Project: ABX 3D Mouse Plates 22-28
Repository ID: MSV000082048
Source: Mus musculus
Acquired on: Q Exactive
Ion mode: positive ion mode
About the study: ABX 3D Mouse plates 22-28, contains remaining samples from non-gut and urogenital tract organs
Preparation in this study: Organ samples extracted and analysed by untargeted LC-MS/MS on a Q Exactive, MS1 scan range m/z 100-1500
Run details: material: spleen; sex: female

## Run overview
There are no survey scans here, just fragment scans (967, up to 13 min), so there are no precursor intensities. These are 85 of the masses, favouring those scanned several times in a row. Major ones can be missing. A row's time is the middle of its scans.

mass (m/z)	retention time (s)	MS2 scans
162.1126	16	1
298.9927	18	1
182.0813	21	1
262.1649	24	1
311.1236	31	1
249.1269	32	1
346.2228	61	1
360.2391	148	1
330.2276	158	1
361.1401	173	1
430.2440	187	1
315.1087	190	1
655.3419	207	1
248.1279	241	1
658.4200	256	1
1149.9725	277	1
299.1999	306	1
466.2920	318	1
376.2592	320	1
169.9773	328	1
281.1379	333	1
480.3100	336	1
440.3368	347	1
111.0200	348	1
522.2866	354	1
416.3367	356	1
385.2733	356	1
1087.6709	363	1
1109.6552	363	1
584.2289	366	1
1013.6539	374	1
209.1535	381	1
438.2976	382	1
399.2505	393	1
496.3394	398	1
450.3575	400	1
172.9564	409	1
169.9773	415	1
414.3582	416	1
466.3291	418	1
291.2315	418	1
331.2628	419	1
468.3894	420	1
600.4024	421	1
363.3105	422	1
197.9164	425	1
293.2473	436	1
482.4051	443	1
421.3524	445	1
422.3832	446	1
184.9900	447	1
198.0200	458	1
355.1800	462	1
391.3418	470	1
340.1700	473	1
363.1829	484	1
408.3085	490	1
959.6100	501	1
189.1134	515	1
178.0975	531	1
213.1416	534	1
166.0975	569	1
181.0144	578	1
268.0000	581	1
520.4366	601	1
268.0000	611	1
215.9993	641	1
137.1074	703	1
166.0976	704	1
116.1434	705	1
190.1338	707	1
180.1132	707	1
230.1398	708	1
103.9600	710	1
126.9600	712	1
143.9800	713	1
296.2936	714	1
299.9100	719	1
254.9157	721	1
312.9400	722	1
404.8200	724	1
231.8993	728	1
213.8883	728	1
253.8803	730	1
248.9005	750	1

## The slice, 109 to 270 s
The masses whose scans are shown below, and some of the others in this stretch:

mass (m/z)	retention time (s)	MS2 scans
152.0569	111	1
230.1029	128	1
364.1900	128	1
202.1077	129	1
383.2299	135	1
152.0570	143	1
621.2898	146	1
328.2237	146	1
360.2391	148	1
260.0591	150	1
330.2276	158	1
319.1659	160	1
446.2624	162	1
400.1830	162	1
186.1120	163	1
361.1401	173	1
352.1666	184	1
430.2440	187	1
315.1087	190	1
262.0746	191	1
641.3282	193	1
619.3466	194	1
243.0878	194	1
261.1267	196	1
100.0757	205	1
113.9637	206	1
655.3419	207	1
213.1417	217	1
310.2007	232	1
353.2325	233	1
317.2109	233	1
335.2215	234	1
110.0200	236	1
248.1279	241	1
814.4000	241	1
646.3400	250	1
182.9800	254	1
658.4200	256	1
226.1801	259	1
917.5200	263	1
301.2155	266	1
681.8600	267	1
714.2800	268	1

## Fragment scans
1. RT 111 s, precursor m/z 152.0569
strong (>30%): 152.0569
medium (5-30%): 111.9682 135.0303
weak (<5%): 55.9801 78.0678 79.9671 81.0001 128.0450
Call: Ion formula probably C5H6N5O+.

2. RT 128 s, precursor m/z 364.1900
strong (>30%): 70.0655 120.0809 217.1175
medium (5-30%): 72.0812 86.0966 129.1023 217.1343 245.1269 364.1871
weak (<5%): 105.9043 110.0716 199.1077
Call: Fragments with one fitting formula: 129.1023 C6H13N2O+, 120.0809 C8H10N+, 86.0966 C5H12N+, 72.0812 C4H10N+, 70.0655 C4H8N+. Candidate ion formulas, none certain: C15H30N3O5S+ 0.24. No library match.

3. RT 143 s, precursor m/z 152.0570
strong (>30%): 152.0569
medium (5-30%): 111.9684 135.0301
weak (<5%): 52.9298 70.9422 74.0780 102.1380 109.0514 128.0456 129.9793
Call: Composition C5H6N5O+; not identified further.

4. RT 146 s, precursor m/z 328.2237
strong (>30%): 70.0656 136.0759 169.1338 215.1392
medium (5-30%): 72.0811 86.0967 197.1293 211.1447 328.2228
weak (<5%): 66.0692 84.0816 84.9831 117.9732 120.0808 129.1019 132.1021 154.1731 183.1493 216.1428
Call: Tentatively Ile-Pro-Val, CCC(C)C(N)C(=O)N1CCCC1C(=O)NC(C(=O)O)C(C)C or a related isomer (C16H29N3O4, [M+H]+). Confidence 0.52.
Peak assignments: 328.2228: precursor; 215.1392: C10H19N2O3+ loss of C6H11NO; 211.1447: C11H19N2O2+ loss of C5H11NO2; 197.1293: C10H17N2O2+ loss of C6H13NO2; 183.1493: C10H19N2O+ loss of C6H11NO3; 169.1338: C9H17N2O+ loss of C7H13NO3; 136.0759: C8H10NO+ loss of C8H20N2O3; 86.0967: C5H12N+; 72.0811: C4H10N+; 70.0656: C4H8N+

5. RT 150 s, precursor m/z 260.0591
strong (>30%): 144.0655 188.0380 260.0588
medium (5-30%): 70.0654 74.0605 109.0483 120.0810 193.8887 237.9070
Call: Candidate ion formulas, none certain: C10H14NO5S+ 0.71. Top candidate: [M+H]+ of C10H13NO5S. Under C10H14NO5S+: fragment formulas: 188.0380 C7H10NO3S+, 144.0655 C6H10NO3+, 120.0810 C8H10N+, 74.0605 C3H8NO+, 70.0654 C4H8N+. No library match.

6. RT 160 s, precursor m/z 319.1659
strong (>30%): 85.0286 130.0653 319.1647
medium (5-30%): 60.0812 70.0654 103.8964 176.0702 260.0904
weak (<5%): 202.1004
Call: [M+H]+ of C17H22N2O4; best candidate, uncertain: C[N+](C)(C)CC(CC(=O)[O-])OC(=O)Cc1c[nH]c2ccccc12. Confidence 0.62.
Peak assignments: 319.1647: precursor; 176.0702: C10H10NO2+ loss of C7H13NO2; 130.0653: C9H8N+ loss of C8H15NO4; 85.0286: C4H5O2+; 70.0654: C4H8N+; 60.0812: C3H10N+
Possible structures for C17H22N2O4 [M+H]+ (probability): C[N+](C)(C)CC(CC(=O)[O-])OC(=O)Cc1c[nH]c2ccccc12, p=0.62; other, p=0.38

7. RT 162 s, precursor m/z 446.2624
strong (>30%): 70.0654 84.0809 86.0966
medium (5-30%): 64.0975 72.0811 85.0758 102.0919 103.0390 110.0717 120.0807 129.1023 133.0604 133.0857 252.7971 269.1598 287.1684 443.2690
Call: Fragments with one fitting formula: 129.1023 C6H13N2O+, 120.0807 C8H10N+, 103.0390 C4H7O3+, 102.0919 C5H12NO+, 86.0966 C5H12N+, 85.0758 C4H9N2+, 84.0809 C5H10N+, 72.0811 C4H10N+, 70.0654 C4H8N+. No confident formula. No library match.

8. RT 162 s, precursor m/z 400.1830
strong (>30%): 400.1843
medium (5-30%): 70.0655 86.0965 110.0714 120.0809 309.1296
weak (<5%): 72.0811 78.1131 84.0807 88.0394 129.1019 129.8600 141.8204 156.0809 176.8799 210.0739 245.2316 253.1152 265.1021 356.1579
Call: C19H27N3NaO5+; most likely C19H27N3O5 as [M+Na]+. No structure assigned. This ion alone may not settle the call. Confidence 0.76.
Peak assignments: 400.1843: precursor; 356.1579: C17H23N3NaO4+ loss of C2H4O; 309.1296: C12H20N3NaO5+•; 253.1152: C10H18N2NaO4+ loss of C9H9NO; 210.0739: C8H13NNaO4+ loss of C11H14N2O; 156.0809: C11H10N+; 129.1019: C6H13N2O+; 120.0809: C8H10N+; 110.0714: C5H8N3+; 88.0394: C3H6NO2+; 86.0965: C5H12N+; 84.0807: C5H10N+; 72.0811: C4H10N+; 70.0655: C4H8N+

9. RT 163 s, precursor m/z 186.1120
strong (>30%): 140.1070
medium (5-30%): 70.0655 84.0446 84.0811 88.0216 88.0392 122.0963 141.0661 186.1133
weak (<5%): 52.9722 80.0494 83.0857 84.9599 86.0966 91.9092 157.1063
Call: C9H16NO3+; most likely C9H15NO3 as [M+H]+. No structure assigned. Confidence 0.89. Class: Carboxylic acids and derivatives.
Peak assignments: 186.1133: precursor; 140.1070: C8H14NO+ loss of CH2O2; 122.0963: C8H12N+ loss of CH2O2 + H2O; 88.0392: C3H6NO2+ loss of C6H10O; 84.0811: C5H10N+ loss of C4H6O3; 84.0446: C4H6NO+ loss of C5H10O2; 70.0655: C4H8N+ loss of C5H8O3

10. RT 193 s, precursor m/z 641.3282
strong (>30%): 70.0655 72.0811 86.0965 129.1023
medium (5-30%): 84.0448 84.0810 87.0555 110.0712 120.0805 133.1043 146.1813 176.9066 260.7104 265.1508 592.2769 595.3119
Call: Ion formula probably C30H46N6NaO8+. This ion alone may not settle the call. Confidence 0.73.
Peak assignments: 265.1508: C9H21N4O5+; 129.1023: C6H13N2O+; 120.0805: C8H10N+; 110.0712: C5H8N3+; 87.0555: C3H7N2O+; 86.0965: C5H12N+; 84.0810: C5H10N+; 84.0448: C4H6NO+; 72.0811: C4H10N+; 70.0655: C4H8N+

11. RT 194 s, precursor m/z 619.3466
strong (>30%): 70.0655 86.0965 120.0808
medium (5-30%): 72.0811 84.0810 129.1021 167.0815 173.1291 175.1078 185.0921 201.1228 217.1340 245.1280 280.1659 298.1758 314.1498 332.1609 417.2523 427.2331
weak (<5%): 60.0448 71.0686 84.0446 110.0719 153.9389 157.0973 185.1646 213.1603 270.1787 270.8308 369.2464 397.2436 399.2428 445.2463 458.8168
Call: C30H47N6O8+; most likely C30H46N6O8 as [M+H]+. No structure assigned. Confidence 0.74.
Peak assignments: 417.2523: C27H33N2O2+; 397.2436: C19H33N4O5+; 332.1609: C17H22N3O4+; 314.1498: C17H20N3O3+; 298.1758: C14H24N3O4+; 280.1659: C14H22N3O3+; 245.1280: C14H17N2O2+; 217.1340: C13H17N2O+; 201.1228: C9H17N2O3+; 185.0921: C8H13N2O3+; 175.1078: C7H15N2O3+; 173.1291: C8H17N2O2+; 167.0815: C8H11N2O2+; 157.0973: C7H13N2O2+; 129.1021: C6H13N2O+; 120.0808: C8H10N+; 86.0965: C5H12N+; 84.0810: C5H10N+; 84.0446: C4H6NO+; 72.0811: C4H10N+; 70.0655: C4H8N+; 60.0448: C2H6NO+
Possible structures for C30H46N6O8 [M+H]+ (probability): CC(C)CC(NC(=O)C(CO)NC(=O)C1CCCN1C(=O)C(N)Cc1ccccc1)C(=O)NC(C(=O)NCC(=O)O)C(C)C (in silico), p=0.10; CCC(C)C(NC(=O)C(CO)NC(=O)C1CCCN1C(=O)C(N)Cc1ccccc1)C(=O)NC(C(=O)NCC(=O)O)C(C)C (in silico), p=0.03; other, p=0.87

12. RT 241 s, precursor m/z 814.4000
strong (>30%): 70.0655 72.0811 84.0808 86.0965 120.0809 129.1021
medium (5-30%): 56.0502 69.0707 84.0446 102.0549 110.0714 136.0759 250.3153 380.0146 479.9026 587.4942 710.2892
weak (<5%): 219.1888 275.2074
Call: Fragments with one fitting formula: 136.0759 C8H10NO+, 120.0809 C8H10N+, 110.0714 C5H8N3+, 102.0549 C4H8NO2+, 86.0965 C5H12N+, 84.0808 C5H10N+, 84.0446 C4H6NO+, 72.0811 C4H10N+, 70.0655 C4H8N+, 69.0707 C5H9+, 56.0502 C3H6N+. No confident formula. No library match.

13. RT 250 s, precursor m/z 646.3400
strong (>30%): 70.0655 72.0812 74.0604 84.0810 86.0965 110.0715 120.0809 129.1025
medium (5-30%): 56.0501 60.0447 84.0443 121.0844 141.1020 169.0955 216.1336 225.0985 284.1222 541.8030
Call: Fragments with one fitting formula: 129.1025 C6H13N2O+, 120.0809 C8H10N+, 86.0965 C5H12N+, 84.0810 C5H10N+, 84.0443 C4H6NO+, 74.0604 C3H8NO+, 72.0812 C4H10N+, 70.0655 C4H8N+, 60.0447 C2H6NO+, 56.0501 C3H6N+. No confident formula. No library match.

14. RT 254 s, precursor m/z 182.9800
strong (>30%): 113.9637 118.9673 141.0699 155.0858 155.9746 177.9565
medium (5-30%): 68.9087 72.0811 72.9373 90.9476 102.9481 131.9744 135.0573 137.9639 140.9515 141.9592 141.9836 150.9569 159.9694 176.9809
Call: Likely inorganic or metal-containing ion. Confidence 0.80.

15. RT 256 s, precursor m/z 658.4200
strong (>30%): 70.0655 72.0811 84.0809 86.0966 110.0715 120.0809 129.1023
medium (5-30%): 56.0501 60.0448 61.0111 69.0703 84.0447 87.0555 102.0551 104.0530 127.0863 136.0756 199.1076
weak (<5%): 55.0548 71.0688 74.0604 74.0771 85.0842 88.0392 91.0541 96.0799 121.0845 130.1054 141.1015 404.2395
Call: Fragments with one fitting formula: 129.1023 C6H13N2O+, 120.0809 C8H10N+, 102.0551 C4H8NO2+, 87.0555 C3H7N2O+, 86.0966 C5H12N+, 84.0809 C5H10N+, 84.0447 C4H6NO+, 72.0811 C4H10N+, 70.0655 C4H8N+, 69.0703 C5H9+, 60.0448 C2H6NO+, 56.0501 C3H6N+. No confident formula. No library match.

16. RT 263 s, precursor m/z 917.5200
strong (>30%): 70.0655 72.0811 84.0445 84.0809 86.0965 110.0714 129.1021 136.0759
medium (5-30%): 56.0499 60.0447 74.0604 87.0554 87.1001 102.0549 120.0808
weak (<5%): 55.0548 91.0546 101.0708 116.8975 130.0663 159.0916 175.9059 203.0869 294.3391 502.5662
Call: Fragments with one fitting formula: 136.0759 C8H10NO+, 120.0808 C8H10N+, 102.0549 C4H8NO2+, 87.0554 C3H7N2O+, 86.0965 C5H12N+, 84.0809 C5H10N+, 84.0445 C4H6NO+, 74.0604 C3H8NO+, 72.0811 C4H10N+, 70.0655 C4H8N+, 60.0447 C2H6NO+, 56.0499 C3H6N+. No confident formula. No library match.

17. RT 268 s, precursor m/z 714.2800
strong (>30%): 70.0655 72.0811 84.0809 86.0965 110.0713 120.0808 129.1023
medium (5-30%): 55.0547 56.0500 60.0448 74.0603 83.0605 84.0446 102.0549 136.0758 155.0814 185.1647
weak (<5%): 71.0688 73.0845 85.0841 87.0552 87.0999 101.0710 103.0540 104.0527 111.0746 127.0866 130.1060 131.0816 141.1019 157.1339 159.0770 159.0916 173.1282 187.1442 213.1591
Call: Fragments with one fitting formula: 136.0758 C8H10NO+, 129.1023 C6H13N2O+, 120.0808 C8H10N+, 110.0713 C5H8N3+, 102.0549 C4H8NO2+, 86.0965 C5H12N+, 84.0809 C5H10N+, 84.0446 C4H6NO+, 83.0605 C4H7N2+, 74.0603 C3H8NO+, 72.0811 C4H10N+, 70.0655 C4H8N+, 60.0448 C2H6NO+, 56.0500 C3H6N+, 55.0547 C4H7+. No confident formula. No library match.

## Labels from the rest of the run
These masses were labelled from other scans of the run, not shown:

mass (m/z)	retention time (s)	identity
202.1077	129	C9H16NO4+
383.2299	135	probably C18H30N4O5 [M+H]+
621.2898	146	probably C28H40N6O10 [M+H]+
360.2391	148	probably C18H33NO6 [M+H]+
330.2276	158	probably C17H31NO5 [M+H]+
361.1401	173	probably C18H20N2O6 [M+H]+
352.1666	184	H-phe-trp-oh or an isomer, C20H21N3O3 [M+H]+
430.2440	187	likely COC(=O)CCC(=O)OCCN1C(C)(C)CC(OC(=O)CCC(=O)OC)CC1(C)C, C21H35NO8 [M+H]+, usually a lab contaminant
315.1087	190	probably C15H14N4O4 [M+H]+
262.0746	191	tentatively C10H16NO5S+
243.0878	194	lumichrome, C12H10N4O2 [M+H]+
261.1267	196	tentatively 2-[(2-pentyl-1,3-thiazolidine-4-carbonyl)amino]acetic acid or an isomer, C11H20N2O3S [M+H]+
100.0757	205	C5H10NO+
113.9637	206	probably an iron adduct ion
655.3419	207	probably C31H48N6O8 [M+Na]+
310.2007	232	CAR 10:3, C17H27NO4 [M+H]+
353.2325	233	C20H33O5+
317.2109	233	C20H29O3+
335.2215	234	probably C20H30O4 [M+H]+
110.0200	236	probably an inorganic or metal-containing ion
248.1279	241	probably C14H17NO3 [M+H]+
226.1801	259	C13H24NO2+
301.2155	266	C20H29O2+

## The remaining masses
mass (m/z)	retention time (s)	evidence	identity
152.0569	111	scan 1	tentatively C5H6N5O+
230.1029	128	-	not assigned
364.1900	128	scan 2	not assigned
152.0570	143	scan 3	probably C5H6N5O+
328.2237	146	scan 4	tentatively Ile-Pro-Val or an isomer, C16H29N3O4 [M+H]+
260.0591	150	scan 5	not assigned
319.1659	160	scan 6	tentatively C[N+](C)(C)CC(CC(=O)[O-])OC(=O)Cc1c[nH]c2ccccc12, C17H22N2O4 [M+H]+
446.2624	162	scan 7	not assigned
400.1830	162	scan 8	probably C19H27N3O5 [M+Na]+
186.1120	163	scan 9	probably C9H15NO3 [M+H]+
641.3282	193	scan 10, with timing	probably [M+Na]+ of the molecule that gives 619.3466 (C30H46N6O8)
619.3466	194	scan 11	probably C30H46N6O8 [M+H]+
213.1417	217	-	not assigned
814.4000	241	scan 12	not assigned
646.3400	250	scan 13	not assigned
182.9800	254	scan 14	probably an inorganic or metal-containing ion
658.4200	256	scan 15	not assigned
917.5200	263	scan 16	not assigned
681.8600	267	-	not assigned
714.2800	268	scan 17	not assigned

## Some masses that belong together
- At 194 s, 2 masses probably come from one molecule, C30H46N6O8: 619.3466 [M+H]+ and 641.3282 [M+Na]+.